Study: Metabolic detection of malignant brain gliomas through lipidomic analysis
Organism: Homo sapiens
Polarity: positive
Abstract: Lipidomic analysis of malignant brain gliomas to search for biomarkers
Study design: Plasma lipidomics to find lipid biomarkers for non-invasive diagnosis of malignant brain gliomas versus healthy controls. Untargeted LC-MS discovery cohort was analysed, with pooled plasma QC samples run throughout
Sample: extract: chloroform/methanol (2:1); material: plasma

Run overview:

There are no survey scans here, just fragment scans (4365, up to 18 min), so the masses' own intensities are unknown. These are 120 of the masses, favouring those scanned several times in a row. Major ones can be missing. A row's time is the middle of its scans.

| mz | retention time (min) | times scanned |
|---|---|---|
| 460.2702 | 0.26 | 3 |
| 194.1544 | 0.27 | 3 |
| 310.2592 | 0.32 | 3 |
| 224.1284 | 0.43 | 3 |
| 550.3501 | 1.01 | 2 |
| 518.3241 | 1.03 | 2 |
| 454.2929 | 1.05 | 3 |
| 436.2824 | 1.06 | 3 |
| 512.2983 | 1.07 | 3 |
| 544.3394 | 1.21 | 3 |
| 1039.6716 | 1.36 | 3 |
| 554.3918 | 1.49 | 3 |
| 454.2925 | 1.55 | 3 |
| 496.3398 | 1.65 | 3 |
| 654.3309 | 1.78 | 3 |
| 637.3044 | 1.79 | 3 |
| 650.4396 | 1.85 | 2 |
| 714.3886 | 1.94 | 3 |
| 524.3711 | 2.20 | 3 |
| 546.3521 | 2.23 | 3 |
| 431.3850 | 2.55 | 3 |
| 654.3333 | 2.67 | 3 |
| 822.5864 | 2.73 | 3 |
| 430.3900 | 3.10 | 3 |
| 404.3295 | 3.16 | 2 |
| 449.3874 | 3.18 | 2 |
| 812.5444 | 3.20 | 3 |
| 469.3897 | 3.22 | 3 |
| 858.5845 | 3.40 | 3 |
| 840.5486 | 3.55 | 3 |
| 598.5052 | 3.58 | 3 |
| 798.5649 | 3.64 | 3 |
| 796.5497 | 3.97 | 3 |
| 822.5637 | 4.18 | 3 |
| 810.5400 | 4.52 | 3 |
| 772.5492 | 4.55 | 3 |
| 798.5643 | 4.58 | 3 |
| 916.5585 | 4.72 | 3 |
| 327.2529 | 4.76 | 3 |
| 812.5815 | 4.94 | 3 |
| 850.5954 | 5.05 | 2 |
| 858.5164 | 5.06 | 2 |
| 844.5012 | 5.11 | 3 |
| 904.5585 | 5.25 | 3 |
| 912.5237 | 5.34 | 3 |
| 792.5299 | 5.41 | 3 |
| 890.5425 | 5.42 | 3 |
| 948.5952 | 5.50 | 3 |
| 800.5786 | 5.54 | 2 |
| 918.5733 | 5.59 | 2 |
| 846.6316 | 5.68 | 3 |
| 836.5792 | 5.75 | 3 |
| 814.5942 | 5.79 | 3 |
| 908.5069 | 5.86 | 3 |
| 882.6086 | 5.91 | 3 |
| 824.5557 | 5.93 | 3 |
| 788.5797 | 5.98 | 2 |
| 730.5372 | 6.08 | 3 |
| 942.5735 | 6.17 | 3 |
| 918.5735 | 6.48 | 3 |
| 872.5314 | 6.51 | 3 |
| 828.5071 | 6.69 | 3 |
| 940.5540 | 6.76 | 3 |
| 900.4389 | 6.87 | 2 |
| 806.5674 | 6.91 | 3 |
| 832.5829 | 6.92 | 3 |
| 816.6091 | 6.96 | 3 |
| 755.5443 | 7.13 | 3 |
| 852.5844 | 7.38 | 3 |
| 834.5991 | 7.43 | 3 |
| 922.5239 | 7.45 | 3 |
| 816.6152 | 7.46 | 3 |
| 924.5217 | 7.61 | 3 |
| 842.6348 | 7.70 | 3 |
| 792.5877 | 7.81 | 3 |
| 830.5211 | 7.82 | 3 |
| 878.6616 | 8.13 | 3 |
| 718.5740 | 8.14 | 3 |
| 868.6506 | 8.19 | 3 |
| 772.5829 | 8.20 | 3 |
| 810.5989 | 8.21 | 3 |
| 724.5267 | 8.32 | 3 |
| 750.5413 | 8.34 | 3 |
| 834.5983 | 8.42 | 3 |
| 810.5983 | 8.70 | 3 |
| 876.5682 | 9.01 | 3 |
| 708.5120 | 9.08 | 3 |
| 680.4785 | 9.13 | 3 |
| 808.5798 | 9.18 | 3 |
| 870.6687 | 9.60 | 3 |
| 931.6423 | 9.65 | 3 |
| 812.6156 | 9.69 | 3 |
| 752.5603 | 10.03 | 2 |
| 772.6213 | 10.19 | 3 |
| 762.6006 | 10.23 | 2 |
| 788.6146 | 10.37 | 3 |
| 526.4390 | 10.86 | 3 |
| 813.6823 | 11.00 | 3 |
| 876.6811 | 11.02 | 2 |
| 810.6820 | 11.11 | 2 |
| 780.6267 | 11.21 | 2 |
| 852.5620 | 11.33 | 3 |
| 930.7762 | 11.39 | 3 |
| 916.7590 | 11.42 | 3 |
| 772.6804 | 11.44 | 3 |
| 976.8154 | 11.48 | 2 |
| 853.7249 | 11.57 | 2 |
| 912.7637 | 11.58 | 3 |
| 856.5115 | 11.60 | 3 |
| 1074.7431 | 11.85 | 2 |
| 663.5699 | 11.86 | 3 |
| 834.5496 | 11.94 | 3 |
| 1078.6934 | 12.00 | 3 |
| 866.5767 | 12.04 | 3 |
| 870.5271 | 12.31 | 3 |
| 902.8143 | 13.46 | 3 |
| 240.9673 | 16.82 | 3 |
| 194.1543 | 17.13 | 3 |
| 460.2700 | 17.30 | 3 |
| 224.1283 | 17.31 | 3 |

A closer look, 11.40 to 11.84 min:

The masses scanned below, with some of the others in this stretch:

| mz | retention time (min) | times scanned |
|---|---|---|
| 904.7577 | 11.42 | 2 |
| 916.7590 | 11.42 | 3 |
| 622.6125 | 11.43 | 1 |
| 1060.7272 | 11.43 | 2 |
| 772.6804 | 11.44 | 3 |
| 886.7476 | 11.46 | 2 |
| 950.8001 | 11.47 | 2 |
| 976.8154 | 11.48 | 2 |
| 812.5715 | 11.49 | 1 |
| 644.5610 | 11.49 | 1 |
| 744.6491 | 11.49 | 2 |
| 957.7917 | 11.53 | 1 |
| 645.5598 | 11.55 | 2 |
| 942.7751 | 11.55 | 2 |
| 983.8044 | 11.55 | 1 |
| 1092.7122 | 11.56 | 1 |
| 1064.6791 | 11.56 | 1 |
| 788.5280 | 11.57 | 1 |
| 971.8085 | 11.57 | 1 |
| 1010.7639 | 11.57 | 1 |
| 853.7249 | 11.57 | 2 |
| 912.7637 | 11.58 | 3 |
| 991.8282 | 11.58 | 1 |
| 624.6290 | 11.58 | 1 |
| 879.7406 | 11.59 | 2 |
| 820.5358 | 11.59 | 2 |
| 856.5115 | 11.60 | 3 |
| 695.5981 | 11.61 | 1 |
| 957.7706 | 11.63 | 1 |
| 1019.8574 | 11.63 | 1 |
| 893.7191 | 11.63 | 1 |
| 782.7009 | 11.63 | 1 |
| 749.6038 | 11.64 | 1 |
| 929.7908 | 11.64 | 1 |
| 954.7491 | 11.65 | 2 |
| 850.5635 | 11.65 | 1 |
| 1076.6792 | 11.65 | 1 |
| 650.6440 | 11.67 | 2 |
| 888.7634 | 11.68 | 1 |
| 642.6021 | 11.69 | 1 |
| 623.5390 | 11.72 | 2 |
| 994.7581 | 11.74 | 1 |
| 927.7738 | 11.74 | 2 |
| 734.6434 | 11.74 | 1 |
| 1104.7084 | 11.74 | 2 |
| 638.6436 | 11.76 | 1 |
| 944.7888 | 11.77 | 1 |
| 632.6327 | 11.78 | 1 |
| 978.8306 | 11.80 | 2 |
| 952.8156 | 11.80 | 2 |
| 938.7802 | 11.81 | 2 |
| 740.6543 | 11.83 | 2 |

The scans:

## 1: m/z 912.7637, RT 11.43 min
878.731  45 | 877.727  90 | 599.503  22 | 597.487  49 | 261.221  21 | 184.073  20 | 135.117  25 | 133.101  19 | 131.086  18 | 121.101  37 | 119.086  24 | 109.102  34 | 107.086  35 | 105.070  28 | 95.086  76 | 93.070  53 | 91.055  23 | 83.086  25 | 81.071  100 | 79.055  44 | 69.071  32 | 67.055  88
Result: The ion is C57H102NO7+. (p = 0.93). Class: Glycerolipids.
Fragment ions:
- 67.055 = C5H7+
- 69.071 = C5H9+
- 79.055 = C6H7+
- 81.071 = C6H9+
- 83.086 = C6H11+
- 91.055 = C7H7+
- 93.070 = C7H9+
- 95.086 = C7H11+
- 105.070 = C8H9+
- 107.086 = C8H11+
- 109.102 = C8H13+
- 119.086 = C9H11+
- 121.101 = C9H13+
- 131.086 = C10H11+
- 133.101 = C10H13+
- 135.117 = C10H15+
- 261.221 = C18H29O+
- 597.487 = C39H65O4+
- 599.503 = C39H67O4+
- 877.727 = C57H97O6+ loss of H2O + NH3

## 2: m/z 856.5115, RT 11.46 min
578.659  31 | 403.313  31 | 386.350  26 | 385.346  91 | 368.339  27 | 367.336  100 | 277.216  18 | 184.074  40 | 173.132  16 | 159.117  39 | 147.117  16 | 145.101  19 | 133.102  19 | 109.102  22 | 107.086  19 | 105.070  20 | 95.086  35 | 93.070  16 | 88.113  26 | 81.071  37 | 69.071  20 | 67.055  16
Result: Small ions: 145.101 C11H13+, 133.102 C10H13+, 109.102 C8H13+, 107.086 C8H11+, 105.070 C8H9+, 95.086 C7H11+, 93.070 C7H9+, 88.113 C5H14N+, 81.071 C6H9+, 69.071 C5H9+, 67.055 C5H7+.

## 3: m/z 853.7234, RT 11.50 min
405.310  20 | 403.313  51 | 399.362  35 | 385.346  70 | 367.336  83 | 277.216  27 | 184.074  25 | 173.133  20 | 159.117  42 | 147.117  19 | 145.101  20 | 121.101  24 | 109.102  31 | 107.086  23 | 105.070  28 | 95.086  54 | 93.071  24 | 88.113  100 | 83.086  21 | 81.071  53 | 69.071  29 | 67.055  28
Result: Ion formula probably C50H97N2O8+. Another ion of the same compound would help confirm this. (p = 0.70).
Fragment ions:
- 67.055 = C5H7+
- 69.071 = C5H9+
- 81.071 = C6H9+
- 83.086 = C6H11+
- 88.113 = C5H14N+
- 93.071 = C7H9+
- 95.086 = C7H11+
- 105.070 = C8H9+
- 107.086 = C8H11+
- 109.102 = C8H13+
- 121.101 = C9H13+
- 145.101 = C11H13+
- 147.117 = C11H15+
- 159.117 = C12H15+
- 173.133 = C13H17+
- 277.216 = C18H29O2+
- 403.313 = C28H39N2+

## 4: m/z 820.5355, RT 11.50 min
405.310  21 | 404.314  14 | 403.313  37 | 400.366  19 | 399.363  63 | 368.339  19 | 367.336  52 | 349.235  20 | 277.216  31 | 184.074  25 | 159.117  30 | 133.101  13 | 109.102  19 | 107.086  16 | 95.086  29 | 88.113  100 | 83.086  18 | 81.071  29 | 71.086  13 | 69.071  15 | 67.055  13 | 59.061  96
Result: Small ions: 159.117 C12H15+, 133.101 C10H13+, 109.102 C8H13+, 107.086 C8H11+, 95.086 C7H11+, 88.113 C5H14N+, 83.086 C6H11+, 81.071 C6H9+, 71.086 C5H11+, 69.071 C5H9+, 67.055 C5H7+, 59.061 C2H7N2+.

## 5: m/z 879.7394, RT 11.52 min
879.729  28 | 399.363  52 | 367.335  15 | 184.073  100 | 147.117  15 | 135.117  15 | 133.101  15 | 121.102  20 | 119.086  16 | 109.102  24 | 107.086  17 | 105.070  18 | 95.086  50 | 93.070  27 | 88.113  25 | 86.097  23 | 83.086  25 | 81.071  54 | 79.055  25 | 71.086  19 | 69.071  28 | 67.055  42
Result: Small ions: 147.117 C11H15+, 135.117 C10H15+, 133.101 C10H13+, 121.102 C9H13+, 119.086 C9H11+, 109.102 C8H13+, 107.086 C8H11+, 105.070 C8H9+, 95.086 C7H11+, 93.070 C7H9+, 88.113 C5H14N+, 86.097 C5H12N+, 83.086 C6H11+, 81.071 C6H9+, 79.055 C6H7+, 71.086 C5H11+, 69.071 C5H9+, 67.055 C5H7+.

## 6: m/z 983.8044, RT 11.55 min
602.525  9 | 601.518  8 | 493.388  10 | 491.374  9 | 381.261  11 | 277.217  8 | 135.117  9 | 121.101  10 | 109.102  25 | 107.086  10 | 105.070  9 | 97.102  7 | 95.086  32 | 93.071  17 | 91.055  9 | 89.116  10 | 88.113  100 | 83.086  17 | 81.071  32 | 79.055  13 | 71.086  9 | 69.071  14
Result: Small ions: 135.117 C10H15+, 121.101 C9H13+, 109.102 C8H13+, 107.086 C8H11+, 105.070 C8H9+, 97.102 C7H13+, 95.086 C7H11+, 93.071 C7H9+, 91.055 C7H7+, 88.113 C5H14N+, 83.086 C6H11+, 81.071 C6H9+, 79.055 C6H7+, 71.086 C5H11+, 69.071 C5H9+.

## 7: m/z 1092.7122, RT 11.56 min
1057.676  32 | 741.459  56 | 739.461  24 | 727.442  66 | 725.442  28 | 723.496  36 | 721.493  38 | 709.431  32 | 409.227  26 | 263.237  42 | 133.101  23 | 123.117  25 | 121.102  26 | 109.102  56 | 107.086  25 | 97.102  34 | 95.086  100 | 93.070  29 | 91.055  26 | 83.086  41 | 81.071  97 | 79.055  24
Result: Losses from the precursor: H2O + NH3 to 1057.676. Small ions: 133.101 C10H13+, 123.117 C9H15+, 121.102 C9H13+, 109.102 C8H13+, 107.086 C8H11+, 97.102 C7H13+, 95.086 C7H11+, 93.070 C7H9+, 91.055 C7H7+, 83.086 C6H11+, 81.071 C6H9+, 79.055 C6H7+.

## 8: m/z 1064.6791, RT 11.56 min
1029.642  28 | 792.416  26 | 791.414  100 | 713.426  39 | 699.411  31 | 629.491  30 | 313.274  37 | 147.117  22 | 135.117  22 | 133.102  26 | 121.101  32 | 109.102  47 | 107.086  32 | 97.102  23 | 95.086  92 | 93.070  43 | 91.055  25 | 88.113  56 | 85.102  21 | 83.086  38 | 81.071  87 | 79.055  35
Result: Losses from the precursor: H2O + NH3 to 1029.642. Small ions: 147.117 C11H15+, 135.117 C10H15+, 133.102 C10H13+, 121.101 C9H13+, 109.102 C8H13+, 107.086 C8H11+, 97.102 C7H13+, 95.086 C7H11+, 93.070 C7H9+, 91.055 C7H7+, 88.113 C5H14N+, 85.102 C6H13+, 83.086 C6H11+, 81.071 C6H9+, 79.055 C6H7+.

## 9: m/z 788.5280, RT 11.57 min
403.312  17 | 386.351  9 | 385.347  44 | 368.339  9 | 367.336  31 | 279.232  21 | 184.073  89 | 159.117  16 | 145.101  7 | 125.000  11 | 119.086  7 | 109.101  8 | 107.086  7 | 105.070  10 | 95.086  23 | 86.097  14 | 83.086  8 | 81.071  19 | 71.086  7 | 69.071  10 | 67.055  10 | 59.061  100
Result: Small ions: 159.117 C12H15+, 119.086 C9H11+, 109.101 C8H13+, 107.086 C8H11+, 105.070 C8H9+, 95.086 C7H11+, 86.097 C5H12N+, 83.086 C6H11+, 81.071 C6H9+, 71.086 C5H11+, 69.071 C5H9+, 67.055 C5H7+, 59.061 C2H7N2+.

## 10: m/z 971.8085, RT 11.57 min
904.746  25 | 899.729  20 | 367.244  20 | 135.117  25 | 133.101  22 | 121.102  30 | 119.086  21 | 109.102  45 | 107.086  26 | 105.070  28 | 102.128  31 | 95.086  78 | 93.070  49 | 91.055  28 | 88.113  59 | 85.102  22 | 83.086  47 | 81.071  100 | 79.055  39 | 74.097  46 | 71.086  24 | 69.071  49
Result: Small ions: 135.117 C10H15+, 133.101 C10H13+, 121.102 C9H13+, 119.086 C9H11+, 109.102 C8H13+, 107.086 C8H11+, 105.070 C8H9+, 102.128 C6H16N+, 95.086 C7H11+, 93.070 C7H9+, 91.055 C7H7+, 88.113 C5H14N+, 85.102 C6H13+, 83.086 C6H11+, 81.071 C6H9+, 79.055 C6H7+, 74.097 C4H12N+, 71.086 C5H11+, 69.071 C5H9+.

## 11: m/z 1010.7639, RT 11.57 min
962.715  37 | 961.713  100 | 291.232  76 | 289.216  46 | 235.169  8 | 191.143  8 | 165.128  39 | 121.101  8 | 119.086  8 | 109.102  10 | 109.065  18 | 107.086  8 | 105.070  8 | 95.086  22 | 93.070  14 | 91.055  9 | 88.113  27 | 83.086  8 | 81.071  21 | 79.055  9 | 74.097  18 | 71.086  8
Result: Ion formula probably C61H104NO10+. (p = 0.59).
Fragment ions:
- 71.086 = C5H11+
- 79.055 = C6H7+
- 81.071 = C6H9+
- 83.086 = C6H11+
- 91.055 = C7H7+
- 93.070 = C7H9+
- 95.086 = C7H11+
- 105.070 = C8H9+
- 107.086 = C8H11+
- 109.065 = C7H9O+
- 109.102 = C8H13+
- 119.086 = C9H11+
- 121.101 = C9H13+
- 165.128 = C11H17O+
- 191.143 = C13H19O+
- 235.169 = C15H23O2+
- 289.216 = C19H29O2+
- 291.232 = C19H31O2+
- 961.713 = C60H97O9+

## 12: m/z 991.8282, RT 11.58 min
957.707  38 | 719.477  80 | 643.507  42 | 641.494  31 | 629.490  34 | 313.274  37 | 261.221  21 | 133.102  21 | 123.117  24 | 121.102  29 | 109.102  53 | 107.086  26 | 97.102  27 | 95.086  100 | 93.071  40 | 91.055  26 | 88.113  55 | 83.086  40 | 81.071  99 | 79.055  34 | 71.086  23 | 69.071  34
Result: Small ions: 133.102 C10H13+, 123.117 C9H15+, 121.102 C9H13+, 109.102 C8H13+, 107.086 C8H11+, 97.102 C7H13+, 95.086 C7H11+, 93.071 C7H9+, 91.055 C7H7+, 88.113 C5H14N+, 83.086 C6H11+, 81.071 C6H9+, 79.055 C6H7+, 71.086 C5H11+, 69.071 C5H9+.

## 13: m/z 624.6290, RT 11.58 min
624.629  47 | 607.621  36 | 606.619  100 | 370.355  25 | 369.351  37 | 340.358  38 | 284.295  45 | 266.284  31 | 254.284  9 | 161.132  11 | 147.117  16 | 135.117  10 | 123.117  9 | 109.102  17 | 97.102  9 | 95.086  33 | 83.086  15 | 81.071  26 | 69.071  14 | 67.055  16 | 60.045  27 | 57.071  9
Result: Probably Cer 40:0;O2, C40H81NO3, as [M+H]+. (p = 0.79).
Fragment ions:
- 57.071 = C4H9+
- 60.045 = C2H6NO+
- 67.055 = C5H7+
- 69.071 = C5H9+
- 81.071 = C6H9+
- 83.086 = C6H11+
- 95.086 = C7H11+
- 97.102 = C7H13+
- 109.102 = C8H13+
- 123.117 = C9H15+
- 135.117 = C10H15+
- 147.117 = C11H15+
- 161.132 = C12H17+
- 254.284 = C17H36N+
- 266.284 = C18H36N+
- 284.295 = C18H38NO+
- 340.358 = C22H46NO+
- 606.619 = C40H80NO2+ loss of H2O
- 624.629 = C40H82NO3+ (precursor)

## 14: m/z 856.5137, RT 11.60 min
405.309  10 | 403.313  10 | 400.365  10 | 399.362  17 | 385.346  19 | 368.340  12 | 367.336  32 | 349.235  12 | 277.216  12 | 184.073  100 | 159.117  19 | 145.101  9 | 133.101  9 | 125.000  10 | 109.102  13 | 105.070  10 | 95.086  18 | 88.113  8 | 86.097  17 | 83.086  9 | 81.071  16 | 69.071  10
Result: Small ions: 159.117 C12H15+, 145.101 C11H13+, 133.101 C10H13+, 109.102 C8H13+, 105.070 C8H9+, 95.086 C7H11+, 88.113 C5H14N+, 86.097 C5H12N+, 83.086 C6H11+, 81.071 C6H9+, 69.071 C5H9+.

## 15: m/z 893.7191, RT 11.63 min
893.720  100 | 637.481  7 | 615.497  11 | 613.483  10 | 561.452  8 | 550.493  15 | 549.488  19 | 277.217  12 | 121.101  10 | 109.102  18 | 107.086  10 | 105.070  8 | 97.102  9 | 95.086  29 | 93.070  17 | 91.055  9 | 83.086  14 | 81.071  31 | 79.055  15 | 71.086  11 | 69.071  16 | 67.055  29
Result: Ion formula probably C55H98NaO7+.
Fragment ions:
- 67.055 = C5H7+
- 69.071 = C5H9+
- 71.086 = C5H11+
- 79.055 = C6H7+
- 81.071 = C6H9+
- 83.086 = C6H11+
- 91.055 = C7H7+
- 93.070 = C7H9+
- 95.086 = C7H11+
- 97.102 = C7H13+
- 105.070 = C8H9+
- 107.086 = C8H11+
- 109.102 = C8H13+
- 121.101 = C9H13+
- 637.481 = C39H66NaO5+
- 893.720 = C55H98NaO7+ (precursor)

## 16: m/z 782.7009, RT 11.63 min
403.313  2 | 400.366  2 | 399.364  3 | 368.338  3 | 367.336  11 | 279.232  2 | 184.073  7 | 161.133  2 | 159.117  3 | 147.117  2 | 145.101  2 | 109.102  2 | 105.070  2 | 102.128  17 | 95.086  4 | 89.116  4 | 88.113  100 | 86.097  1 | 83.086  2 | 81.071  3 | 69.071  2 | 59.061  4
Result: Small ions: 102.128 C6H16N+, 88.113 C5H14N+.

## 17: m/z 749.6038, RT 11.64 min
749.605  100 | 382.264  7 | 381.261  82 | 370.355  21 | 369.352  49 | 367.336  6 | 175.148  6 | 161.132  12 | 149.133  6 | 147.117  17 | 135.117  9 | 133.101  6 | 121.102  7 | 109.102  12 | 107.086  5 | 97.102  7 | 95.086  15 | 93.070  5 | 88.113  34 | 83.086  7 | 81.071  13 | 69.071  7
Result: C47H82NaO5+; most likely C47H82O5 as [M+Na]+. No structure assigned. Another ion of the same compound would help confirm this. (p = 0.70).
Fragment ions:
- 69.071 = C5H9+
- 81.071 = C6H9+
- 83.086 = C6H11+
- 93.070 = C7H9+
- 95.086 = C7H11+
- 97.102 = C7H13+
- 107.086 = C8H11+
- 109.102 = C8H13+
- 121.102 = C9H13+
- 133.101 = C10H13+
- 135.117 = C10H15+
- 147.117 = C11H15+
- 149.133 = C11H17+
- 161.132 = C12H17+
- 175.148 = C13H19+
- 749.605 = C47H82NaO5+ (precursor)

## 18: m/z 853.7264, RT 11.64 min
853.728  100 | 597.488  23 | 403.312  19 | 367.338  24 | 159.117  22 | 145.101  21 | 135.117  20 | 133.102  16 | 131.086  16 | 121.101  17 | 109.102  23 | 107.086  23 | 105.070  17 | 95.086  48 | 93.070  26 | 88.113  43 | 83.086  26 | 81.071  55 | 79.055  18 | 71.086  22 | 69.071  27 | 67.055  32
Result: Ion formula probably C53H98NaO6+. This scan alone may not settle the call. (p = 0.86).
Fragment ions:
- 67.055 = C5H7+
- 69.071 = C5H9+
- 71.086 = C5H11+
- 79.055 = C6H7+
- 81.071 = C6H9+
- 83.086 = C6H11+
- 93.070 = C7H9+
- 95.086 = C7H11+
- 105.070 = C8H9+
- 107.086 = C8H11+
- 109.102 = C8H13+
- 121.101 = C9H13+
- 131.086 = C10H11+
- 133.102 = C10H13+
- 135.117 = C10H15+
- 145.101 = C11H13+
- 159.117 = C12H15+
- 597.488 = C37H66NaO4+
- 853.728 = C53H98NaO6+ (precursor)

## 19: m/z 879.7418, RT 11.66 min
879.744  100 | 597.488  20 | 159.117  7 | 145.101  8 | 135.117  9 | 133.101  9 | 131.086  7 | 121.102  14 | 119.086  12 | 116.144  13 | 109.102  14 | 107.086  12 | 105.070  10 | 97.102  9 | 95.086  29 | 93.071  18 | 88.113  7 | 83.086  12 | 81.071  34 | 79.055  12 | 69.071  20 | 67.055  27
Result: C55H100NaO6+; most likely C55H100O6 as [M+Na]+. No structure assigned. (p = 0.88). Class: Glycerolipids.
Fragment ions:
- 67.055 = C5H7+
- 69.071 = C5H9+
- 79.055 = C6H7+
- 81.071 = C6H9+
- 83.086 = C6H11+
- 93.071 = C7H9+
- 95.086 = C7H11+
- 97.102 = C7H13+
- 105.070 = C8H9+
- 107.086 = C8H11+
- 109.102 = C8H13+
- 119.086 = C9H11+
- 121.102 = C9H13+
- 131.086 = C10H11+
- 133.101 = C10H13+
- 135.117 = C10H15+
- 145.101 = C11H13+
- 159.117 = C12H15+
- 879.744 = C55H100NaO6+ (precursor)

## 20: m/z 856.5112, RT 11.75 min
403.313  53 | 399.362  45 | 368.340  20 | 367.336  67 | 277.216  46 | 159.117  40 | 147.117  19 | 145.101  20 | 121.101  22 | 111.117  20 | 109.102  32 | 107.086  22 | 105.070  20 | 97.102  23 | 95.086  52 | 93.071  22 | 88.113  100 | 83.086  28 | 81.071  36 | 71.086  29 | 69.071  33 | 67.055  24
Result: Small ions: 159.117 C12H15+, 147.117 C11H15+, 145.101 C11H13+, 121.101 C9H13+, 111.117 C8H15+, 109.102 C8H13+, 107.086 C8H11+, 105.070 C8H9+, 97.102 C7H13+, 95.086 C7H11+, 93.071 C7H9+, 88.113 C5H14N+, 83.086 C6H11+, 81.071 C6H9+, 71.086 C5H11+, 69.071 C5H9+, 67.055 C5H7+.

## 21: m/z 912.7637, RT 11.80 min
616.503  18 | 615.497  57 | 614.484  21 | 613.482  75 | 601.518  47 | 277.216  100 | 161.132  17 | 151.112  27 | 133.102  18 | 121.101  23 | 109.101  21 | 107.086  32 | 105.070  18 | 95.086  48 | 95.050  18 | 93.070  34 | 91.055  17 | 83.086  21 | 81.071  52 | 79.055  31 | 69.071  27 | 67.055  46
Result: Ion formula probably C57H102NO7+.
Fragment ions:
- 67.055 = C5H7+
- 69.071 = C5H9+
- 79.055 = C6H7+
- 81.071 = C6H9+
- 83.086 = C6H11+
- 91.055 = C7H7+
- 93.070 = C7H9+
- 95.050 = C6H7O+
- 95.086 = C7H11+
- 105.070 = C8H9+
- 107.086 = C8H11+
- 109.101 = C8H13+
- 121.101 = C9H13+
- 133.102 = C10H13+
- 151.112 = C10H15O+
- 161.132 = C12H17+
- 277.216 = C18H29O2+
- 601.518 = C39H69O4+
- 613.482 = C39H65O5+
- 615.497 = C39H67O5+

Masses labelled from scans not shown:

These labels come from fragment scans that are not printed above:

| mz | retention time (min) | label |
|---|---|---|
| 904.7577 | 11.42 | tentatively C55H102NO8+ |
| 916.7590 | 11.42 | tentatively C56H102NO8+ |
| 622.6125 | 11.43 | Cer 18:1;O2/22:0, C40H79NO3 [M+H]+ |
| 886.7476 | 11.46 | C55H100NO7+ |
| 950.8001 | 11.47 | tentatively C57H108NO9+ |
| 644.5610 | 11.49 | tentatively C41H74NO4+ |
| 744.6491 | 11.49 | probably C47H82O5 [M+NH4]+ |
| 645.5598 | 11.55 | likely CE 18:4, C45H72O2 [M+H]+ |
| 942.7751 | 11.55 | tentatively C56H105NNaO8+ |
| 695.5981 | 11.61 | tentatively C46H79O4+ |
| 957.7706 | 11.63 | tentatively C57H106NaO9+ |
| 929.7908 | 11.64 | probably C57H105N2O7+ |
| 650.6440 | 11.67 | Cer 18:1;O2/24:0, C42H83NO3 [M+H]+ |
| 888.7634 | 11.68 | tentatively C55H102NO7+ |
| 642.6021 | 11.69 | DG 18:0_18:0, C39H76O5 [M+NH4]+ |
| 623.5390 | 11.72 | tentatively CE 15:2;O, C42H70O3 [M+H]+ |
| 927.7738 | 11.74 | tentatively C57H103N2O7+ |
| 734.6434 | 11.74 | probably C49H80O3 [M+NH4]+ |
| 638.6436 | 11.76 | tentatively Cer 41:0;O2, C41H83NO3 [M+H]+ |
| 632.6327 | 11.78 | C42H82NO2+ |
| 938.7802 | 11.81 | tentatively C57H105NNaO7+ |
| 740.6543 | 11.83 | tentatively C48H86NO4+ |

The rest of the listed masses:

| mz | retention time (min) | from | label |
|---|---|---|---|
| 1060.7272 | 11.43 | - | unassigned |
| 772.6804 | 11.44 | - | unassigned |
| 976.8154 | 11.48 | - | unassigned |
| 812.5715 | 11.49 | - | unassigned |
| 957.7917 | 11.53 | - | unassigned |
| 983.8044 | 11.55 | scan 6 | unassigned |
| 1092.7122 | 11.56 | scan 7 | unassigned |
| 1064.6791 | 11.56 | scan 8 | unassigned |
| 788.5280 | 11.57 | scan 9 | unassigned |
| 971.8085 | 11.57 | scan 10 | unassigned |
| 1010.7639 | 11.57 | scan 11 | tentatively C61H104NO10+ |
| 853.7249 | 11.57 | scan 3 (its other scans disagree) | tentatively C50H97N2O8+ |
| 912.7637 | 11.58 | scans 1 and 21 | C57H102NO7+ |
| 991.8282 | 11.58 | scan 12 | unassigned |
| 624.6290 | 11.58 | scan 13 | likely Cer 40:0;O2, C40H81NO3 [M+H]+ |
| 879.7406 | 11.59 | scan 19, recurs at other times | probably C55H100O6 [M+Na]+ (perhaps background, or a peak's tail) |
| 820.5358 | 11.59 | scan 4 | unassigned |
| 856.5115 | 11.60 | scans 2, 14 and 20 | unassigned |
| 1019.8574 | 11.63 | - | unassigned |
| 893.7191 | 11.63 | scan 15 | tentatively C55H98NaO7+ |
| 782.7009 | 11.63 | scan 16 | unassigned |
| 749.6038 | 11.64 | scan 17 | probably C47H82O5 [M+Na]+ |
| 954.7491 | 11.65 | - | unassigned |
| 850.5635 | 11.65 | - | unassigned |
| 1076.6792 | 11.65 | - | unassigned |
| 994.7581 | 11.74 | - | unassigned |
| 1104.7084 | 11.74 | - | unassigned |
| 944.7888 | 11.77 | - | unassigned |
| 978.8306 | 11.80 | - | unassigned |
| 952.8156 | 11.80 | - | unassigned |